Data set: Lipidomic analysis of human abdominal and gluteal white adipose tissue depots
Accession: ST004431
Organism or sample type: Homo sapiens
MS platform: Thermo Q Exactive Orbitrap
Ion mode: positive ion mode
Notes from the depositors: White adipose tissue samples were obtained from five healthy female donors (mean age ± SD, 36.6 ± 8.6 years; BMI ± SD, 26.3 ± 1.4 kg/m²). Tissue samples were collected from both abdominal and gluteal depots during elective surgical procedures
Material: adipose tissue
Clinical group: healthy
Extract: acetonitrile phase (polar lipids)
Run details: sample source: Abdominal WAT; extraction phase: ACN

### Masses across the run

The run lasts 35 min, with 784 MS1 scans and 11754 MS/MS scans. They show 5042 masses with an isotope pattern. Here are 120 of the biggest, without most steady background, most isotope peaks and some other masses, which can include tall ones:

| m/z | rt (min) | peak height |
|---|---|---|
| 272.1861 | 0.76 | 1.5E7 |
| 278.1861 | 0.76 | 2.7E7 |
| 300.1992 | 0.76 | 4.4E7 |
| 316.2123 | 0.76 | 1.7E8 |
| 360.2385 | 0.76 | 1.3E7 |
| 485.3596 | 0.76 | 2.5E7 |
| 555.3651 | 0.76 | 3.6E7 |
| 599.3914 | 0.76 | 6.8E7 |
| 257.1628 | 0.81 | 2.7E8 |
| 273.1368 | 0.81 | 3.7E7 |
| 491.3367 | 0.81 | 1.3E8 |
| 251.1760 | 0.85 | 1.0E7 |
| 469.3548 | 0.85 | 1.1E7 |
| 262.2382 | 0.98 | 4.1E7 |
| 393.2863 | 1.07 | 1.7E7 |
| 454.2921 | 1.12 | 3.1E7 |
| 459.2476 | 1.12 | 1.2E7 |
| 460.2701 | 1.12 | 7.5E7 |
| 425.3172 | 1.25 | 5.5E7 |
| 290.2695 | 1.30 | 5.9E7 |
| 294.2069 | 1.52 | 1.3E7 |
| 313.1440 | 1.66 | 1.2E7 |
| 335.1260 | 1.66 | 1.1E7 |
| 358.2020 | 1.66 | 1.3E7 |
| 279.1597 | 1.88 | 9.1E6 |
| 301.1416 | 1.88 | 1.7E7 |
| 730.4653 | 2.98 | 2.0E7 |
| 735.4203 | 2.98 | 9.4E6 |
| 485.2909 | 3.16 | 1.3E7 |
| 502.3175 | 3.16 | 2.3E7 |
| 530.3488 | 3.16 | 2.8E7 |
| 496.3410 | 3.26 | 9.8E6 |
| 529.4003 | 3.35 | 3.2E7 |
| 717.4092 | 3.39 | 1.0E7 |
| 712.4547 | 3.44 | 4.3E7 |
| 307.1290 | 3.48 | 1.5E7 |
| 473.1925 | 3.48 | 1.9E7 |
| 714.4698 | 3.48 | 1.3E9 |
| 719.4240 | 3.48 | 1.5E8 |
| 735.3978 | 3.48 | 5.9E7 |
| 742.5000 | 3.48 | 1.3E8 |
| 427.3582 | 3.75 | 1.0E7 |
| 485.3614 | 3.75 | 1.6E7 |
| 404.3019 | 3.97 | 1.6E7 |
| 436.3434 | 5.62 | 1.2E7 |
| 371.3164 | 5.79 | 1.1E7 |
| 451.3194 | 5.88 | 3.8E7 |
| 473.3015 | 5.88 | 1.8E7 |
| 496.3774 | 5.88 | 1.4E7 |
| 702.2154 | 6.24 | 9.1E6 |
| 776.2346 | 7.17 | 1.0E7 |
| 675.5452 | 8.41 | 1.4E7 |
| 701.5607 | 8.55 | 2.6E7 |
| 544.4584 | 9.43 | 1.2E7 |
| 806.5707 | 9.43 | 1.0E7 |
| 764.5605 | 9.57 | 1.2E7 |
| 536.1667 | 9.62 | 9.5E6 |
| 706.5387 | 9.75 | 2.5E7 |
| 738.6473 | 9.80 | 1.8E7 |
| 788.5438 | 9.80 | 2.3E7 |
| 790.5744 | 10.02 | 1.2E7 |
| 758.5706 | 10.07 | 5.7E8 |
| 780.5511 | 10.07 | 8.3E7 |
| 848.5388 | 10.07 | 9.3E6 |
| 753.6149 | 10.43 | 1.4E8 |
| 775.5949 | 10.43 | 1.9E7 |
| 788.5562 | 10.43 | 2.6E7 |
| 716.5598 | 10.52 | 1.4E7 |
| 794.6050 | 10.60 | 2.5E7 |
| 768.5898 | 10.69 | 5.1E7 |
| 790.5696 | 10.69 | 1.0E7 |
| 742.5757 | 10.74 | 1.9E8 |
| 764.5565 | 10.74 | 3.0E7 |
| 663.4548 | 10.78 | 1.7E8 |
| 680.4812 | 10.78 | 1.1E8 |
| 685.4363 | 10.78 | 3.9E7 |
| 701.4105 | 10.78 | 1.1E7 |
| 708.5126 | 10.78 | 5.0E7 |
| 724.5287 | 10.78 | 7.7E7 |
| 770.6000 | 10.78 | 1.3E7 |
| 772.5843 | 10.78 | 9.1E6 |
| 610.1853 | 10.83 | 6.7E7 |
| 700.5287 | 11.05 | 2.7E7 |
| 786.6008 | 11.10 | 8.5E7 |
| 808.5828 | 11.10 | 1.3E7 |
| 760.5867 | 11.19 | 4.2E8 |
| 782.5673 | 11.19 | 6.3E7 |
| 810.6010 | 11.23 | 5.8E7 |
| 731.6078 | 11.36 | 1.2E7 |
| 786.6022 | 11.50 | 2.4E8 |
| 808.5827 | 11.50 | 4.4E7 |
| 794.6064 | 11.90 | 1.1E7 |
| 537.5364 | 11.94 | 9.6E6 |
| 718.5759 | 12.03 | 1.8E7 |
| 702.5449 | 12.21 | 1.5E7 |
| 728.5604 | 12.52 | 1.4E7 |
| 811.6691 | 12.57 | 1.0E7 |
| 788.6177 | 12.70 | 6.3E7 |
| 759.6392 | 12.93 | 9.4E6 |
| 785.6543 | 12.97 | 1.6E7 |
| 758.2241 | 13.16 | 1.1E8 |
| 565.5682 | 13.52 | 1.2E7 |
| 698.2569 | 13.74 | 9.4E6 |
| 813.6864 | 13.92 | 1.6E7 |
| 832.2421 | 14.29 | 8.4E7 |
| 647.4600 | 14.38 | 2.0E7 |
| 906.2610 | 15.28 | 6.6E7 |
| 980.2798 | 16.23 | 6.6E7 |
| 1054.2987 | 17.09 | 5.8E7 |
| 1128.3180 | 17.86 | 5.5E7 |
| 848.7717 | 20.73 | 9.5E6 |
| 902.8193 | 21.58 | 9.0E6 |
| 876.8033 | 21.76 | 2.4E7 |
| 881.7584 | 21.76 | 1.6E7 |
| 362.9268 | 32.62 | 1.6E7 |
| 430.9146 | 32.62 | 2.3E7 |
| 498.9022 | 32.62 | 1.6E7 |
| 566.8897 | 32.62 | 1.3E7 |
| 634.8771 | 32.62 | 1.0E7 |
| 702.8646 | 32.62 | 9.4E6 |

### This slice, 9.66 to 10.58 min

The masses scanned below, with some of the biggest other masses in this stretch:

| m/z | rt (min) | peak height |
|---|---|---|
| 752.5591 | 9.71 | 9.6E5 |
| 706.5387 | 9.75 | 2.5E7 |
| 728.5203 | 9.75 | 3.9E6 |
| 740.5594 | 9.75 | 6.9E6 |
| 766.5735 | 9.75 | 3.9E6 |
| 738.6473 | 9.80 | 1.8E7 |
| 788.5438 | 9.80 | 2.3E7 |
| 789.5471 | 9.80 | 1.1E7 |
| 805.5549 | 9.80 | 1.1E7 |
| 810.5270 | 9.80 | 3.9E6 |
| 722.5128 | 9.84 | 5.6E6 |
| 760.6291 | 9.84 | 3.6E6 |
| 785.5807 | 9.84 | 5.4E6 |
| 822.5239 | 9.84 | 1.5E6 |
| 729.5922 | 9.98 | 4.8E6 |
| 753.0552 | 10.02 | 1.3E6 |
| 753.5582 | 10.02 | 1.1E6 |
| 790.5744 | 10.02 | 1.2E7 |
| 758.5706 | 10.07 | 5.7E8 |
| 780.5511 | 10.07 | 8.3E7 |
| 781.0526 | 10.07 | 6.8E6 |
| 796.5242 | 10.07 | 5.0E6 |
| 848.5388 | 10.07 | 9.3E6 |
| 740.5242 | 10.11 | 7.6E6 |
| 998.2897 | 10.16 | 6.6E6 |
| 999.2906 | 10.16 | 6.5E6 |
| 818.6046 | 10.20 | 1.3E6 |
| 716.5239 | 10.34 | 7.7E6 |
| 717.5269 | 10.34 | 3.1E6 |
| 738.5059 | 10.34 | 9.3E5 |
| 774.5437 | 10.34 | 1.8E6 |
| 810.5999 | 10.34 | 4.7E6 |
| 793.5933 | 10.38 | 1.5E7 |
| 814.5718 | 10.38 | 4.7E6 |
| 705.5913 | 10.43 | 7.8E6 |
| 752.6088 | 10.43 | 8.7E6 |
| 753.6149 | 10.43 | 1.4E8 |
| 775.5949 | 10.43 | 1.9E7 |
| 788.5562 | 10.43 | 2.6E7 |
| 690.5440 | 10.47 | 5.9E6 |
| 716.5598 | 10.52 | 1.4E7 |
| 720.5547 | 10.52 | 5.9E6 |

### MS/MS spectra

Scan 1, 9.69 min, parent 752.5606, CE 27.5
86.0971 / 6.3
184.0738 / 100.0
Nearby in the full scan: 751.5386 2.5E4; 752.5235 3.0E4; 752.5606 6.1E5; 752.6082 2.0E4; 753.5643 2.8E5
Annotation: Ion formula C43H79NO7P+; adduct and structure open. (p = 0.99). Class: Glycerophospholipids.
Peaks: 86.0971: C5H12N+ | 184.0738: C5H15NO4P+

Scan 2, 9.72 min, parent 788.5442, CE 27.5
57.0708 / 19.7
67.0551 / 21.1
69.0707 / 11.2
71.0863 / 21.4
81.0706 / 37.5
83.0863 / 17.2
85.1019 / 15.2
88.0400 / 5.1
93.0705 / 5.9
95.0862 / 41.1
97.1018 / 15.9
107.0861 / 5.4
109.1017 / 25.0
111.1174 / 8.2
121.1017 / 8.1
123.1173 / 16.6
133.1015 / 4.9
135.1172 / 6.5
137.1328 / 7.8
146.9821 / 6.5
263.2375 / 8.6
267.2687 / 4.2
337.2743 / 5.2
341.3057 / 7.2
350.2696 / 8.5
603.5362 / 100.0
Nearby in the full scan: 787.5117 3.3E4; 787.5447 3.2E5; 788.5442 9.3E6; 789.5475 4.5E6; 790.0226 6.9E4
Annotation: Ion formula C42H79NO10P+; adduct and structure open. (p = 0.98). Class: Glycerophospholipids.
Peaks: 57.0708: C4H9+ | 67.0551: C5H7+ | 69.0707: C5H9+ | 71.0863: C5H11+ | 81.0706: C6H9+ | 83.0863: C6H11+ | 85.1019: C6H13+ | 88.0400: C3H6NO2+ | 93.0705: C7H9+ | 95.0862: C7H11+ | 97.1018: C7H13+ | 107.0861: C8H11+ | 109.1017: C8H13+ | 111.1174: C8H15+ | 121.1017: C9H13+ | 123.1173: C9H15+ | 133.1015: C10H13+ | 135.1172: C10H15+ | 137.1328: C10H17+ | 263.2375: C18H31O+ | 267.2687: C18H35O+ | 337.2743: C21H37O3+ | 341.3057: C21H41O3+ | 350.2696: C21H36NO3+ | 603.5362: C39H71O4+

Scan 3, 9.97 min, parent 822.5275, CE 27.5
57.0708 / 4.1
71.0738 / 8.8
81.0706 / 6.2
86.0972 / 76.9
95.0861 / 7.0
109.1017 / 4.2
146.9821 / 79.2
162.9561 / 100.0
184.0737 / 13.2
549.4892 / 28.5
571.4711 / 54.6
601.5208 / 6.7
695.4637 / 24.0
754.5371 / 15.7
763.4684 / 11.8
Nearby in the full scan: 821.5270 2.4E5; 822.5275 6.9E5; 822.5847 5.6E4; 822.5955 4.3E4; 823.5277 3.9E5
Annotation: By mass alone: 95.0861 C7H11+, 86.0972 C5H12N+, 81.0706 C6H9+.

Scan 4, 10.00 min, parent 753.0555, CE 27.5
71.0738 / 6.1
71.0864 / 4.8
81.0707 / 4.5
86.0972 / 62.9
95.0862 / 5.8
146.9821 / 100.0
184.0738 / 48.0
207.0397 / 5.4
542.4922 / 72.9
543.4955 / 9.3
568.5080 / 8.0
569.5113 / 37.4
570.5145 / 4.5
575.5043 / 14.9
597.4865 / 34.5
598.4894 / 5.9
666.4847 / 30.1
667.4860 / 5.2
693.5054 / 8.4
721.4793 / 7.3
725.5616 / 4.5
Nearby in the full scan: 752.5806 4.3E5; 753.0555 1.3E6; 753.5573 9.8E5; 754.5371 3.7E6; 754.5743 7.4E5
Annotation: Reads as multiply charged ion. Another ion of the same compound would help confirm this. (p = 0.90)

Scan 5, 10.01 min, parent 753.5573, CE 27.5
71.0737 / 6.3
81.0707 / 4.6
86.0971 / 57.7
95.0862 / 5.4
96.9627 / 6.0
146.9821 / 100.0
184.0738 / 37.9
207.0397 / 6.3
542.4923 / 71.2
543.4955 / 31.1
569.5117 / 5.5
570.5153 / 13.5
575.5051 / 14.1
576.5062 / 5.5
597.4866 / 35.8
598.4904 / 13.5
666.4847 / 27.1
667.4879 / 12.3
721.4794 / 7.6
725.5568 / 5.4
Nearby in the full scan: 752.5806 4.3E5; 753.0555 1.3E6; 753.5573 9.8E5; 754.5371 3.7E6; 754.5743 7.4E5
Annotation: By mass alone: 95.0862 C7H11+, 86.0971 C5H12N+.

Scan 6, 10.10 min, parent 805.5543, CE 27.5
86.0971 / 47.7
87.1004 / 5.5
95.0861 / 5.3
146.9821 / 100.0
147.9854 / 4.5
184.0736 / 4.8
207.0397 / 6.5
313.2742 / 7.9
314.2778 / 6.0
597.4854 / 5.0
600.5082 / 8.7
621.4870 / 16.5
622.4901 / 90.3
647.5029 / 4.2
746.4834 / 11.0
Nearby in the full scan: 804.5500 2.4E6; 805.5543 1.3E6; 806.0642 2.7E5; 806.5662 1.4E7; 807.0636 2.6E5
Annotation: Probably PC 36:4, C44H80NO8P, as [M+Na]+. The selected precursor is its M+1 isotope peak. (p = 0.83)

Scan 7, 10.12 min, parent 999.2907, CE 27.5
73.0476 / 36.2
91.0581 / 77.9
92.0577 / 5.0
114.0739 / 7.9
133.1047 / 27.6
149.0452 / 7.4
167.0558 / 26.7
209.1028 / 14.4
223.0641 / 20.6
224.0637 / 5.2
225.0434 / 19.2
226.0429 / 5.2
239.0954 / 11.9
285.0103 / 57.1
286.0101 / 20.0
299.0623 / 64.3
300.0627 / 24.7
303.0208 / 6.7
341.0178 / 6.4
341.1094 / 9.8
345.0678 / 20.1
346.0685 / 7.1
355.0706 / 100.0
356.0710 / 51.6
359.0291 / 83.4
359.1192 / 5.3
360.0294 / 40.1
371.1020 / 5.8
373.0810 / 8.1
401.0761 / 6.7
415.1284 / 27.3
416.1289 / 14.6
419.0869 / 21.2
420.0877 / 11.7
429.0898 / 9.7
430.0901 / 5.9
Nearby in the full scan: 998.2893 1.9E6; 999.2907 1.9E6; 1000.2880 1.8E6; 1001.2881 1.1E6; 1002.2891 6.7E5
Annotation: Reads as siloxane background ion. (p = 0.95)

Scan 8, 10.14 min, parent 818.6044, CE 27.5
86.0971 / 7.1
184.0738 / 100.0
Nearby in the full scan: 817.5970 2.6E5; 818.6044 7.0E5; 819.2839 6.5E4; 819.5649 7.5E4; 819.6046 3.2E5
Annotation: Likely formula C48H84NO7P ([M+H]+, ion C48H85NO7P+). (p = 0.90). Class: Glycerophospholipids.
Peaks: 86.0971: C5H12N+ | 184.0738: C5H15NO4P+

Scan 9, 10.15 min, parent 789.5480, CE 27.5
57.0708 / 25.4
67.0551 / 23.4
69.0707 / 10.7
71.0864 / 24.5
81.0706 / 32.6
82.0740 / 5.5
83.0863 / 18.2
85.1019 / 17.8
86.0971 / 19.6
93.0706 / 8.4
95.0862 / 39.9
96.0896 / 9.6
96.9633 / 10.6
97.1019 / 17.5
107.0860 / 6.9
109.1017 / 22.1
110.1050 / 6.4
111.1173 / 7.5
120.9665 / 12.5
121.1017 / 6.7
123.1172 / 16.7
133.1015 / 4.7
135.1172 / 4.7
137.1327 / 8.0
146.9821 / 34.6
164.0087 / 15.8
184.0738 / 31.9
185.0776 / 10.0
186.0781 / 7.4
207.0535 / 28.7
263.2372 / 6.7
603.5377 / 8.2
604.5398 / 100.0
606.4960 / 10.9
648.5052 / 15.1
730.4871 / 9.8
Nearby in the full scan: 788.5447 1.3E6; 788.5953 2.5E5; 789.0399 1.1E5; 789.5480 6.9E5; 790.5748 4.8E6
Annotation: Ion formula C42H79NO10P+; adduct and structure open. The selected precursor is its M+1 isotope peak. (p = 0.96)

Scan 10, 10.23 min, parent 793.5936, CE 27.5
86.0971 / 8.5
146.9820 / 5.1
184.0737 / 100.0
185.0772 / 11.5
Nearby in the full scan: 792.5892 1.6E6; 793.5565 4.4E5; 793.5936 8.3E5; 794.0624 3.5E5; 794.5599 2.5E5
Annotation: Probably PC O-38:6, C46H82NO7P, as [M+H]+. The selected precursor is its M+1 isotope peak. (p = 0.86)

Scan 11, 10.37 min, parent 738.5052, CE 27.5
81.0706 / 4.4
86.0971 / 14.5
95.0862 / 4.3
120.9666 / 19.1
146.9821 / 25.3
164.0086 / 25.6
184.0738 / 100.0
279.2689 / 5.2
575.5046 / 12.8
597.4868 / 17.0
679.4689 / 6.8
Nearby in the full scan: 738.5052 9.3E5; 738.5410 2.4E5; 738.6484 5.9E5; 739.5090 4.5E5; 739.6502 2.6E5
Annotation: Tentative composition C39H74NNaO8P+. (p = 0.59).
Peaks: 81.0706: C6H9+ | 86.0971: C5H12N+ | 95.0862: C7H11+ | 146.9821: C2H5NaO4P+ | 164.0086: C2H8NNaO4P+ | 279.2689: C19H35O+ | 597.4868: C37H66NaO4+ | 679.4689: C37H69NaO7P+ (loss of C2H5NO)

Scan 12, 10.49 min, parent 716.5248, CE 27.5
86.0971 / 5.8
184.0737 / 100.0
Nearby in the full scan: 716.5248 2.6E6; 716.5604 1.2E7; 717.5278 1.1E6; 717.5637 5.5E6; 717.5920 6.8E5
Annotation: Likely formula C39H74NO8P ([M+H]+, ion C39H75NO8P+). (p = 0.89) Class: Glycerophospholipids. The spectrum may be mixed.
Peaks: 86.0971: C5H12N+ | 184.0737: C5H15NO4P+
Structure candidates for C39H74NO8P [M+H]+, most likely first: CCCCCCC=CCCCCCCCC(=O)OCC(COP(=O)(O)OCCNC)OC(=O)CCCCCCCC=CCCCCCCC (in silico) 0.07 | CCCCCCC=CCCCCCCCC(=O)OC(COC(=O)CCCCCCCC=CCCCCCCC)COP(=O)(O)OCCNC (in silico) 0.04 | something else 0.89

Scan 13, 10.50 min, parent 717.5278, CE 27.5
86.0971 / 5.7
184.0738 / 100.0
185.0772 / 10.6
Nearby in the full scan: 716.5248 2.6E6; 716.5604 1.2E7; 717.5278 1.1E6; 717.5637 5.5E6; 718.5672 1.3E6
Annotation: Tentative composition C39H75NO8P+. The spectrum may be mixed.

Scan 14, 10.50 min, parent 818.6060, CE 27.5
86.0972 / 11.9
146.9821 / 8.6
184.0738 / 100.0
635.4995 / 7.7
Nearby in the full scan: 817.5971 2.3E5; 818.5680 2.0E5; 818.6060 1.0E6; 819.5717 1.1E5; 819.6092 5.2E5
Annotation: Likely formula C48H84NO7P ([M+H]+, ion C48H85NO7P+). (p = 0.88). Class: Glycerophospholipids.
Peaks: 86.0972: C5H12N+ | 184.0738: C5H15NO4P+

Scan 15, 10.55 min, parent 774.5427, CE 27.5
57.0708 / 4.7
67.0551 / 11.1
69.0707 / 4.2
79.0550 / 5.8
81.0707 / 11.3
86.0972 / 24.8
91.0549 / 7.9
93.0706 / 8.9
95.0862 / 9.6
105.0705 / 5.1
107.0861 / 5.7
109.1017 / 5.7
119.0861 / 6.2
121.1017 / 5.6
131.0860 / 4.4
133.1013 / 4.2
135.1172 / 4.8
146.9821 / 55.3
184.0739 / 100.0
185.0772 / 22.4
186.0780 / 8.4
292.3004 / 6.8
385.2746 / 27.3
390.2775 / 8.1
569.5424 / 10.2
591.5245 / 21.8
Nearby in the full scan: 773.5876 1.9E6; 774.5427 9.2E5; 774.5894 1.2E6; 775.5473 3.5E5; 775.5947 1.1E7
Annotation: Likely formula C45H76NO7P ([M+H]+, ion C45H77NO7P+). (p = 0.73) The spectrum may be mixed.
Peaks: 57.0708: C4H9+ | 67.0551: C5H7+ | 69.0707: C5H9+ | 79.0550: C6H7+ | 81.0707: C6H9+ | 86.0972: C5H12N+ | 91.0549: C7H7+ | 93.0706: C7H9+ | 95.0862: C7H11+ | 105.0705: C8H9+ | 107.0861: C8H11+ | 109.1017: C8H13+ | 119.0861: C9H11+ | 121.1017: C9H13+ | 131.0860: C10H11+ | 133.1013: C10H13+ | 135.1172: C10H15+ | 184.0739: C5H15NO4P+ | 292.3004: C20H38N+ | 385.2746: C25H37O3+ | 390.2775: C20H41NO4P+ | 591.5245: C37H69NO4+•

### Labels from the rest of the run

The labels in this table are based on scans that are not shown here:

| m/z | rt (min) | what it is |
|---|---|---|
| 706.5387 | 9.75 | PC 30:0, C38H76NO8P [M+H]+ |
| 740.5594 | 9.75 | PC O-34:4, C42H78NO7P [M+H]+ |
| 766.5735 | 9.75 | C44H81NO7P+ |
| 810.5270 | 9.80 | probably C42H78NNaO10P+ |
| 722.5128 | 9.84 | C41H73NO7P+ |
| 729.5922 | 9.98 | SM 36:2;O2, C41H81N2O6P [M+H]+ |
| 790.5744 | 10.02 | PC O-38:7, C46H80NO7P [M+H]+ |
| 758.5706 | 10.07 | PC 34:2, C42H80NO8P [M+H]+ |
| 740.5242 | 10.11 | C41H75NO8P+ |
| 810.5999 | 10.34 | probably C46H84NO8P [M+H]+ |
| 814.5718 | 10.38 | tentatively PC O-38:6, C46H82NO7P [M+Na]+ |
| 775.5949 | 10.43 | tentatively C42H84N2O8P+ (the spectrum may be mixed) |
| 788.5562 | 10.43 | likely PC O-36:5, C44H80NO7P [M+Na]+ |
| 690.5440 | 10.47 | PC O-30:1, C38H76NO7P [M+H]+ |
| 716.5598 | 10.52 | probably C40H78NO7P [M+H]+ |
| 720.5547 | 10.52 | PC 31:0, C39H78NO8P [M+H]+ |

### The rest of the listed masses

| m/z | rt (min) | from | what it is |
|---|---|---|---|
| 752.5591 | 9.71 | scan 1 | C43H79NO7P+ |
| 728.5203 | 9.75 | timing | probably [M+Na]+ of the molecule that gives 706.5387 (PC 30:0) |
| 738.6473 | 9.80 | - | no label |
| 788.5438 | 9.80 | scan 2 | C42H79NO10P+ |
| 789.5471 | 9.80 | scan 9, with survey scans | probably an isotope peak of 788.5438 |
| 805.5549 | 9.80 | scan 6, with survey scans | probably an isotope peak of 804.5516 |
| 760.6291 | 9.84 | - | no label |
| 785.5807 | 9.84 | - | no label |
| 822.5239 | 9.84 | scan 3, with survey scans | probably an isotope peak of 820.5254 |
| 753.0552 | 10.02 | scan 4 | probably a multiply charged ion |
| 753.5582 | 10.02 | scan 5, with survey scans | probably an isotope peak of 753.0552 |
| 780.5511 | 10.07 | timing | probably [M+Na]+ of the molecule that gives 758.5706 (PC 34:2) |
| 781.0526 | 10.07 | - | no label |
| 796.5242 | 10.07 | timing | probably [M+K]+ of the molecule that gives 758.5706 (PC 34:2) |
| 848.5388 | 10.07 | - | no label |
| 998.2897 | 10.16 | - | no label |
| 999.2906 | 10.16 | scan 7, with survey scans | probably an isotope peak of 998.2897 |
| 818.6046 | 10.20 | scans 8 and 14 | probably C48H84NO7P [M+H]+ |
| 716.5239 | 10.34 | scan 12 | probably C39H74NO8P [M+H]+ (the spectrum may be mixed) |
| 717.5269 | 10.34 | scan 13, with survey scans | probably an isotope peak of 716.5239 |
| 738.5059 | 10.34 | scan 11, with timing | probably [M+Na]+ of the molecule that gives 716.5239 (C39H74NO8P) |
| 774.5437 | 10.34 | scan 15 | probably C45H76NO7P [M+H]+ (the spectrum may be mixed) |
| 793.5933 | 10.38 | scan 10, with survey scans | probably an isotope peak of 792.5899 |
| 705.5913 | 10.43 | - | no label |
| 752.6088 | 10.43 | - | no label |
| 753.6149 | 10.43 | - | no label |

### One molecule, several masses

- At 9.75 min, 2 masses probably come from one molecule, PC 30:0 (C38H76NO8P): 706.5387 [M+H]+ and 728.5203 [M+Na]+.
- At 10.07 min, 3 masses probably come from one molecule, PC 34:2 (C42H80NO8P): 758.5706 [M+H]+, 780.5511 [M+Na]+ and 796.5242 [M+K]+.
- At 10.34 min, 2 masses probably come from one molecule, C39H74NO8P: 716.5239 [M+H]+ and 738.5059 [M+Na]+.